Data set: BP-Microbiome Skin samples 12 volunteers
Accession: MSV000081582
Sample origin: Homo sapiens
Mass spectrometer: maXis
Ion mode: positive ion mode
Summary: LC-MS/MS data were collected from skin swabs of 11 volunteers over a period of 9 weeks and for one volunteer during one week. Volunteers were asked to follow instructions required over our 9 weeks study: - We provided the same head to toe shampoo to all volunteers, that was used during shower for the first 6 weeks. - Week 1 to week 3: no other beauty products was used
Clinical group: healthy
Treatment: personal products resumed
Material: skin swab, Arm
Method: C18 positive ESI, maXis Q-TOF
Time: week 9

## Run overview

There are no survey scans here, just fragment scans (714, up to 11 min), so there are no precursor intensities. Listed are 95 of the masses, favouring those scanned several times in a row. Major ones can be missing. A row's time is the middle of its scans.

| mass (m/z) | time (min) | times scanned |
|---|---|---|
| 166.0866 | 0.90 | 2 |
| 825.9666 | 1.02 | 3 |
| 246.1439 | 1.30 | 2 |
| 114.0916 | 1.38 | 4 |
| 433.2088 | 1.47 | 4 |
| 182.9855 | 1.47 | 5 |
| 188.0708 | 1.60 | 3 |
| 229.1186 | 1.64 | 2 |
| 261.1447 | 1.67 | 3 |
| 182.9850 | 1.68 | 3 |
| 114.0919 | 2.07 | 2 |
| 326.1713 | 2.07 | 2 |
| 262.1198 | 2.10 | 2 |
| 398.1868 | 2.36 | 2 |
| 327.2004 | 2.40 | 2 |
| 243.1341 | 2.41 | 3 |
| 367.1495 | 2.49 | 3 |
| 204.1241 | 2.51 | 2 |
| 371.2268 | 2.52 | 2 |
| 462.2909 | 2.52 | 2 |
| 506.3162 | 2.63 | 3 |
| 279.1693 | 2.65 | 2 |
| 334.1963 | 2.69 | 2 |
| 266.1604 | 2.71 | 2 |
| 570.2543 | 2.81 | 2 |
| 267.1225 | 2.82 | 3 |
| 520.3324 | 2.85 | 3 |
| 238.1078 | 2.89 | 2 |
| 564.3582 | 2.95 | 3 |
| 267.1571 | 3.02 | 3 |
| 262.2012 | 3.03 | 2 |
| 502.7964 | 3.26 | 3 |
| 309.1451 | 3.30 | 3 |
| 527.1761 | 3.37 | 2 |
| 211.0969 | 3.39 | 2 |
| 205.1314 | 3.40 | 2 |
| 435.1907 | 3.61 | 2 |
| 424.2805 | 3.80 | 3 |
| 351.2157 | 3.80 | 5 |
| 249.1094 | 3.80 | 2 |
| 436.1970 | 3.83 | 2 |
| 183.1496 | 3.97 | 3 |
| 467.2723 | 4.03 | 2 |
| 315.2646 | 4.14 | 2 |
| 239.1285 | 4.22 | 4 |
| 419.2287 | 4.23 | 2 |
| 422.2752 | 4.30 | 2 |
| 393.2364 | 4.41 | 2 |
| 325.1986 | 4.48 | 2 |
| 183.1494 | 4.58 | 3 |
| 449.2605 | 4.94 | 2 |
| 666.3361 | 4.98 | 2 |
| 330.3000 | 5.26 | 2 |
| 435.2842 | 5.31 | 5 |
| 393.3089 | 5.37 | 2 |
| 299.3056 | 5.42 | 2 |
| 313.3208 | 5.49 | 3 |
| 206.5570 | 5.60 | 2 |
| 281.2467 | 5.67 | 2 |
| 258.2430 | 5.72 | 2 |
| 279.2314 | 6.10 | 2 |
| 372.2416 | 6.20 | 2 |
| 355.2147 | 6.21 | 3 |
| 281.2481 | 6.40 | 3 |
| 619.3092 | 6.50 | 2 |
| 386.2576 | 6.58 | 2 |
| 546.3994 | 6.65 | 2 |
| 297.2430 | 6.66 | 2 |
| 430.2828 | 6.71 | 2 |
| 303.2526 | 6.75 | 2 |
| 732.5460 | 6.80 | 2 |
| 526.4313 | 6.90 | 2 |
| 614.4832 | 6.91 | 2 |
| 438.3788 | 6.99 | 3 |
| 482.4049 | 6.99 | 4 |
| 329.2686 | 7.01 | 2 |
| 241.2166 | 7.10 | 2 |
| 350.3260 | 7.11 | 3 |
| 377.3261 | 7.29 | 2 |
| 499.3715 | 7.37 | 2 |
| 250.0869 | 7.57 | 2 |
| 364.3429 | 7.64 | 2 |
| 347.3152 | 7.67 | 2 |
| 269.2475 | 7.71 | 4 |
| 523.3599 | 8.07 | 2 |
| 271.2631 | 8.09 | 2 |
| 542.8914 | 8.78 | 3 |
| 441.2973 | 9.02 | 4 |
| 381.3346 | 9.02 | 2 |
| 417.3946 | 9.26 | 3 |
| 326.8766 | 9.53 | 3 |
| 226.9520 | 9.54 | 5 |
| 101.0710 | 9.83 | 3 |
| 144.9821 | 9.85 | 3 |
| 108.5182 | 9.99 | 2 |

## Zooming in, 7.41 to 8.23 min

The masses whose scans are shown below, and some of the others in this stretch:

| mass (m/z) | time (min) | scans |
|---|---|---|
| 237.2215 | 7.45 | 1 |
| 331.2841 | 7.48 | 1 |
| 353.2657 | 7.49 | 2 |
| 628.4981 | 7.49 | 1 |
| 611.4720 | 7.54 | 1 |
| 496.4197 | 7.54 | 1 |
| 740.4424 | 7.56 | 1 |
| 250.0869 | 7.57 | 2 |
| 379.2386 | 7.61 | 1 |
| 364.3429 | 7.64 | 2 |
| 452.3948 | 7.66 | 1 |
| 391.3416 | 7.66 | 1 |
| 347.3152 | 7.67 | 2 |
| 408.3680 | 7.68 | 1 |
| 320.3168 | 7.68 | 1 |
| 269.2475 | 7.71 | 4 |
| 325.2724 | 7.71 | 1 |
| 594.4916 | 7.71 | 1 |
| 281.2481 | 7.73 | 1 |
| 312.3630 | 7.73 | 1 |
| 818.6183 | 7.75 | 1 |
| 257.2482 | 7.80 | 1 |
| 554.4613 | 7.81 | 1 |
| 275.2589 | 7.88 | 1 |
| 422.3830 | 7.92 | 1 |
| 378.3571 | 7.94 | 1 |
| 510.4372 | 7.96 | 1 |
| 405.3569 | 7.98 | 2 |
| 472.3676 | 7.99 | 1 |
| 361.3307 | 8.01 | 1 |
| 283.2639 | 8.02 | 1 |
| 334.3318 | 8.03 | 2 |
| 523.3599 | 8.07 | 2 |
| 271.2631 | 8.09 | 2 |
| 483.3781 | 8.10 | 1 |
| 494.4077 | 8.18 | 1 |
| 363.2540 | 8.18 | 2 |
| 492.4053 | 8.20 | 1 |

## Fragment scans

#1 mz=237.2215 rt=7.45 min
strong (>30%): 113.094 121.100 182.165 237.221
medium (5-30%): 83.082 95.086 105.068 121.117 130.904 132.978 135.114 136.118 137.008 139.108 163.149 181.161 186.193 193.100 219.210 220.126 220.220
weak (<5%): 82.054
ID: C16H29O+; most likely C16H28O as [M+H]+. No structure assigned.

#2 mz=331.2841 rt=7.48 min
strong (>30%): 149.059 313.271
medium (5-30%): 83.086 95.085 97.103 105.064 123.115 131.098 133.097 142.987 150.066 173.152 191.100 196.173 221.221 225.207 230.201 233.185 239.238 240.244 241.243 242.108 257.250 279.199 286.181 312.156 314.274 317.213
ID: A weak lead: MG 16:0, C19H38O4, [M+H]+.

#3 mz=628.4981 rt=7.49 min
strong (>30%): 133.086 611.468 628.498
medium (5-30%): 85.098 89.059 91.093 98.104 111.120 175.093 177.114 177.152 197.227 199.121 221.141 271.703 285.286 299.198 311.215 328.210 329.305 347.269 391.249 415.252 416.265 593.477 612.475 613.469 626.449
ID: Tentative composition C32H70NO10+. A better scan would help confirm this.
Assigned peaks:
89.059: C4H9O2+
133.086: C6H13O3+
197.227: C14H29+
299.198: C20H27O2+
328.210: C17H30NO5+
329.305: C20H41O3+
415.252: C18H39O10+
611.468: C32H67O10+ (loss of NH3)
628.498: precursor

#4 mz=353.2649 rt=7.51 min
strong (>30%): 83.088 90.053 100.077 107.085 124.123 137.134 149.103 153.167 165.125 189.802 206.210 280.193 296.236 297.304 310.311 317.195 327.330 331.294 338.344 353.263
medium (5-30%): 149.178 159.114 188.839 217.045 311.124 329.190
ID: Elutes with scan 2, and the two masses fit one molecule, C19H38O4, as [M+H]+ there and [M+Na]+ here. The ion is then C19H38NaO4+.

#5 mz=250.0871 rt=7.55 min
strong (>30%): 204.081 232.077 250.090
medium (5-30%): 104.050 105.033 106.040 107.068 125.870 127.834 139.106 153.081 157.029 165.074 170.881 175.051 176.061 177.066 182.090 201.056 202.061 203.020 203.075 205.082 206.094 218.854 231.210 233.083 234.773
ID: Losses from the precursor: H2O to 232.077, CH2O2 to 204.081. Formula candidates: C16H12NO2+ 0.93. The first would be C16H11NO2 as [M+H]+. Assuming C16H12NO2+: peaks explained: 232.077 C16H10NO+, 204.081 C15H10N+, 105.033 C7H5O+, 104.050 C7H6N+. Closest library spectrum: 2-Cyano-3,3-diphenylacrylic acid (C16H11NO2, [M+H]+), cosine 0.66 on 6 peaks; too weak to name it.

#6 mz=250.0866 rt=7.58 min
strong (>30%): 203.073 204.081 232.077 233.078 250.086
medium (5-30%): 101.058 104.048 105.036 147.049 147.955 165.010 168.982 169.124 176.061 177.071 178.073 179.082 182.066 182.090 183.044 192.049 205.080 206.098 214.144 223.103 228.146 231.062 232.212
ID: Composition C16H12NO2+; not identified further. May be an in-source fragment.
Assigned peaks:
177.071: C14H9+ (loss of C2H3NO2)
183.044: C12H7O2+ (loss of C4H5N)
204.081: C15H10N+ (loss of CH2O2)
206.098: C15H12N+ (loss of CO2)
232.077: C16H10NO+ (loss of H2O)
250.086: precursor

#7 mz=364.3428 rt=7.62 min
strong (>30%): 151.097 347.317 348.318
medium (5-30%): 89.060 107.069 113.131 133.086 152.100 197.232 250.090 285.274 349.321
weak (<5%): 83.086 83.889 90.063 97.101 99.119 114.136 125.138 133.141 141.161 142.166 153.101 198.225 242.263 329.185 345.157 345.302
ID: C20H46NO4+; most likely C20H42O4 as [M+NH4]+. No structure assigned. Class: Organooxygen compounds.
Assigned peaks:
83.086: C6H11+
107.069: C4H11O3+
113.131: C8H17+
151.097: C6H15O4+
347.317: C20H43O4+ (loss of NH3)
Possible structures for C20H42O4 [M+NH4]+ (probability):
2-[2-(2-tetradecoxyethoxy)ethoxy]ethanol, CCCCCCCCCCCCCCOCCOCCOCCO: 0.47
something else: 0.53

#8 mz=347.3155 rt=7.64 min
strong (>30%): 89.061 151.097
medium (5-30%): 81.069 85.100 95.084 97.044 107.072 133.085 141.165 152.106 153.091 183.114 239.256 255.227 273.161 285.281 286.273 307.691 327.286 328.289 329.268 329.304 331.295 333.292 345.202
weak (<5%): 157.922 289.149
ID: Appears at about the same time as scan 7, and the two masses fit one molecule, C20H42O4, as [M+NH4]+ there and [M+H]+ here. That would make the ion C20H43O4+.

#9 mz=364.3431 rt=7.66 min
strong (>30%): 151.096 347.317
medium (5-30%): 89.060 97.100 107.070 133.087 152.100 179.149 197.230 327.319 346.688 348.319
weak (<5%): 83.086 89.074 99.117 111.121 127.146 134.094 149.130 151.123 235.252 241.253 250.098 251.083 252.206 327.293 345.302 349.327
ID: C20H46NO4+; most likely C20H42O4 as [M+NH4]+. No structure assigned. Class: Organooxygen compounds.
Assigned peaks:
83.086: C6H11+
97.100: C7H13+
107.070: C4H11O3+
151.096: C6H15O4+
347.317: C20H43O4+ (loss of NH3)
Possible structures for C20H42O4 [M+NH4]+ (probability):
2-[2-(2-tetradecoxyethoxy)ethoxy]ethanol, CCCCCCCCCCCCCCOCCOCCOCCO: 0.47
something else: 0.53

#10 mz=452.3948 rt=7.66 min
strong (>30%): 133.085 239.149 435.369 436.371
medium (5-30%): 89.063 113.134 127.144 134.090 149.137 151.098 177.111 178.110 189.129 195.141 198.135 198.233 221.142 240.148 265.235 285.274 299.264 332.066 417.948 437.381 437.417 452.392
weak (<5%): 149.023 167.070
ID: C24H54NO6+; most likely C24H50O6 as [M+NH4]+. No structure assigned. Class: Organooxygen compounds.
Assigned peaks:
113.134: C8H17+
151.098: C6H15O4+
239.149: C10H23O6+
435.369: C24H51O6+ (loss of NH3)
452.392: precursor
Possible structures for C24H50O6 [M+NH4]+ (probability):
CCCCCCCCCCCCCCOCCOCCOCCOCCOCCO: 0.52
something else: 0.48

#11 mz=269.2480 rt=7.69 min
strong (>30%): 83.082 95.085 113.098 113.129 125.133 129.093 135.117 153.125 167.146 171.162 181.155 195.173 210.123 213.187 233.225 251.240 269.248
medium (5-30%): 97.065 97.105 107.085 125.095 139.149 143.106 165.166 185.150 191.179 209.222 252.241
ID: Composition C17H33O2+; not identified further.

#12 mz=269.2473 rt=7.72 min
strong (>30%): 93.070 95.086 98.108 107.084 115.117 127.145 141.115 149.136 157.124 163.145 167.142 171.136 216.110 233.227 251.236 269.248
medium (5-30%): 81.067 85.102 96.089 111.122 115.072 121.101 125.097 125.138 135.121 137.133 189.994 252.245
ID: Composition C17H33O2+; not identified further. Some main peaks are unassigned, so the spectrum may be mixed.

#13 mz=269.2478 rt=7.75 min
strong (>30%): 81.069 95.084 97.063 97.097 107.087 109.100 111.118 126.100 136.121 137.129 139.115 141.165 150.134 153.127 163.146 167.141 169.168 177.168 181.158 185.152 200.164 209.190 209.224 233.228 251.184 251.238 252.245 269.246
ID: Composition C17H33O2+; not identified further. Some main peaks are unassigned, so the spectrum may be mixed.

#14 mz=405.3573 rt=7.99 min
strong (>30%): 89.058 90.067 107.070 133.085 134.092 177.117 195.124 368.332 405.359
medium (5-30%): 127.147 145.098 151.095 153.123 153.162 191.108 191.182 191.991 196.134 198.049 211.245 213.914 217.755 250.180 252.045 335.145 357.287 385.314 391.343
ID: Tentative composition C23H49O5+. A better scan would help confirm this. Some main peaks are unassigned, so the spectrum may be mixed.

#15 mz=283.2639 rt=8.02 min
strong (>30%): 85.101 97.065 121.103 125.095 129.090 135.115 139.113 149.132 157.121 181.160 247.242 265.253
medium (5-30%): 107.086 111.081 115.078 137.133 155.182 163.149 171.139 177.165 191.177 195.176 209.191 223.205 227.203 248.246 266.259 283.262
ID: Composition C18H35O2+; not identified further.
Assigned peaks:
85.101: C6H13+
97.065: C6H9O+
107.086: C8H11+
111.081: C7H11O+
125.095: C8H13O+
129.090: C7H13O2+
135.115: C10H15+
137.133: C10H17+
139.113: C9H15O+
149.132: C11H17+
157.121: C9H17O2+
171.139: C10H19O2+
181.160: C12H21O+
195.176: C13H23O+ (loss of C5H12O)
209.191: C14H25O+ (loss of C4H10O)
223.205: C15H27O+ (loss of C3H8O)
247.242: C18H31+ (loss of 2 H2O)
265.253: C18H33O+ (loss of H2O)
283.262: precursor

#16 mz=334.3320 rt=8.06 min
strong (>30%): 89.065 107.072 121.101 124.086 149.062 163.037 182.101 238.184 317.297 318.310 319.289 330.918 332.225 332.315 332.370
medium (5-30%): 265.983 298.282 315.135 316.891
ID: Tentative composition C19H44NO3+. A better scan would help confirm this. Some main peaks are unassigned, so the spectrum may be mixed.

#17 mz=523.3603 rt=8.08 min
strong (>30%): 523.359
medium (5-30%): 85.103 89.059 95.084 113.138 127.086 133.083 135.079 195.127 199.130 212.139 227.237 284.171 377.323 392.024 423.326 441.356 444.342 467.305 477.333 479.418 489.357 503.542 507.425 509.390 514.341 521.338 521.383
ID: Tentative composition C28H52NaO7+. Another ion of the same compound would help confirm this.

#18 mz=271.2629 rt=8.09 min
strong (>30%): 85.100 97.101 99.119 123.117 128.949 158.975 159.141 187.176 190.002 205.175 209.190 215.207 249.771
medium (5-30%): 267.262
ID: By mass alone: 97.101 C7H13+, 85.100 C6H13+.

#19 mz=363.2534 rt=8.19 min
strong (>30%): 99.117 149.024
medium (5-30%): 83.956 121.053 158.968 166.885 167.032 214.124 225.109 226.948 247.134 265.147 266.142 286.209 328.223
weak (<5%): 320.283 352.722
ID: Tentatively Diheptyl phthalate, CCCCCCCOC(=O)c1ccccc1C(=O)OCCCCCCC or a related isomer (C22H34O4, [M+H]+). Class: Benzene and substituted derivatives.
Assigned peaks:
99.117: C7H15+
149.024: C8H5O3+
167.032: C8H7O4+
247.134: C15H19O3+
Possible structures for C22H34O4 [M+H]+ (probability):
Diheptyl phthalate, CCCCCCCOC(=O)c1ccccc1C(=O)OCCCCCCC: 0.17
Diisoheptyl phthalate, CC(C)CCCCOC(=O)c1ccccc1C(=O)OCCCCC(C)C: 0.09
bis(2,2-dimethylpentyl) benzene-1,2-dicarboxylate, CCCC(C)(C)COC(=O)c1ccccc1C(=O)OCC(C)(C)CCC: 0.04
something else: 0.70

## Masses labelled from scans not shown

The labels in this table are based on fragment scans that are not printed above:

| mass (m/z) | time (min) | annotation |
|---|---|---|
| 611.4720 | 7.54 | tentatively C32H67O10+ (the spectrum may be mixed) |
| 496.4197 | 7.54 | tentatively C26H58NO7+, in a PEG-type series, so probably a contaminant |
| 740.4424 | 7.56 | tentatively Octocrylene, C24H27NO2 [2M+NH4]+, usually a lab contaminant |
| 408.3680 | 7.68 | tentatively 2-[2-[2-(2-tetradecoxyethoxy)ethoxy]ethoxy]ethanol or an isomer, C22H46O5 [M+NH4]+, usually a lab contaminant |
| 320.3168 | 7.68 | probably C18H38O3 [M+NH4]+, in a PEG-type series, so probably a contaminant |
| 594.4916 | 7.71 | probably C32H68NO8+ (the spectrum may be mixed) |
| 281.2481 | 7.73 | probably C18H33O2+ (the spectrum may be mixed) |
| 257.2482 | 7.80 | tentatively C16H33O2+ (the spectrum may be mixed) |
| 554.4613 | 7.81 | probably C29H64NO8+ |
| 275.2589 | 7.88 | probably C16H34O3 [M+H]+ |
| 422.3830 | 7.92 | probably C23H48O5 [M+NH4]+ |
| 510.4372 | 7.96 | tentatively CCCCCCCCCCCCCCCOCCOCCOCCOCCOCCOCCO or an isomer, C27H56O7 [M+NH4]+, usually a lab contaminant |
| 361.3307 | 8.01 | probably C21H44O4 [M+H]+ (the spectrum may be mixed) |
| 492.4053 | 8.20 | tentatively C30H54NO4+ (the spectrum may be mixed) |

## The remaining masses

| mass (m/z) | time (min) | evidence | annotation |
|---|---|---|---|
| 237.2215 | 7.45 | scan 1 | probably C16H28O [M+H]+ |
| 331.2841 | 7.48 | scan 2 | tentatively MG 16:0, C19H38O4 [M+H]+ |
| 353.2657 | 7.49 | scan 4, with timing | probably [M+Na]+ of the molecule that gives 331.2841 (tentatively MG 16:0) |
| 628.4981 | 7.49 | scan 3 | tentatively C32H70NO10+ |
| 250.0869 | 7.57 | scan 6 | C16H12NO2+ |
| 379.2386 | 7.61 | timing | probably [M+NH4]+ of the molecule that gives 740.4424 (tentatively Octocrylene), usually a lab contaminant |
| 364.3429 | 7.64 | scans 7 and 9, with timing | probably [M+NH4]+ of the molecule that gives 347.3152 (C20H42O4) |
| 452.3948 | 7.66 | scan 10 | probably C24H50O6 [M+NH4]+, in a PEG-type series, so probably a contaminant |
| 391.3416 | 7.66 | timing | probably [M+H]+ of the molecule that gives 408.3680 (C22H46O5), usually a lab contaminant |
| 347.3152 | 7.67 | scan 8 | probably C20H42O4 [M+H]+ |
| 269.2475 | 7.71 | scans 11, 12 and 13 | probably C17H33O2+ |
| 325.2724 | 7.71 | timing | probably [M+Na]+ of the molecule that gives 320.3168 (C18H38O3), in a PEG-type series, so probably a contaminant |
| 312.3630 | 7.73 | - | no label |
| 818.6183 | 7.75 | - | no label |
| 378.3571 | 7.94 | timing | probably [M+NH4]+ of the molecule that gives 361.3307 (C21H44O4) |
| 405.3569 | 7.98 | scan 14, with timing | probably [M+H]+ of the molecule that gives 422.3830 (C23H48O5) |
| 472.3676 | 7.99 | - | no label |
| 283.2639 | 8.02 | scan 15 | C18H35O2+ |
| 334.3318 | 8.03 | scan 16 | tentatively C19H44NO3+ (the spectrum may be mixed) |
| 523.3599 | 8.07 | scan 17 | tentatively C28H52NaO7+ |
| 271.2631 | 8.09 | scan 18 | no label |
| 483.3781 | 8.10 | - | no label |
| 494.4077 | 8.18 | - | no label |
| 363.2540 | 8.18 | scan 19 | tentatively Diheptyl phthalate or an isomer, C22H34O4 [M+H]+, usually a lab contaminant |

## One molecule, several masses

- At 7.48 min, 2 masses probably come from one molecule, tentatively MG 16:0 (C19H38O4): 331.2841 [M+H]+ and 353.2657 [M+Na]+.
- At 7.56 min, 2 masses probably come from one molecule, tentatively Octocrylene (C24H27NO2), usually a lab contaminant: 740.4424 [2M+NH4]+ and 379.2386 [M+NH4]+.
- At 7.67 min, 2 masses probably come from one molecule, C20H42O4: 347.3152 [M+H]+ and 364.3429 [M+NH4]+.
- At 7.68 min, 2 masses probably come from one molecule, tentatively 2-[2-[2-(2-tetradecoxyethoxy)ethoxy]ethoxy]ethanol or an isomer (C22H46O5), usually a lab contaminant: 408.3680 [M+NH4]+ and 391.3416 [M+H]+.
- At 7.68 min, 2 masses probably come from one molecule, C18H38O3, in a PEG-type series, so probably a contaminant: 320.3168 [M+NH4]+ and 325.2724 [M+Na]+.
- At 7.92 min, 2 masses probably come from one molecule, C23H48O5: 422.3830 [M+NH4]+ and 405.3569 [M+H]+.
- At 8.01 min, 2 masses probably come from one molecule, C21H44O4: 361.3307 [M+H]+ and 378.3571 [M+NH4]+.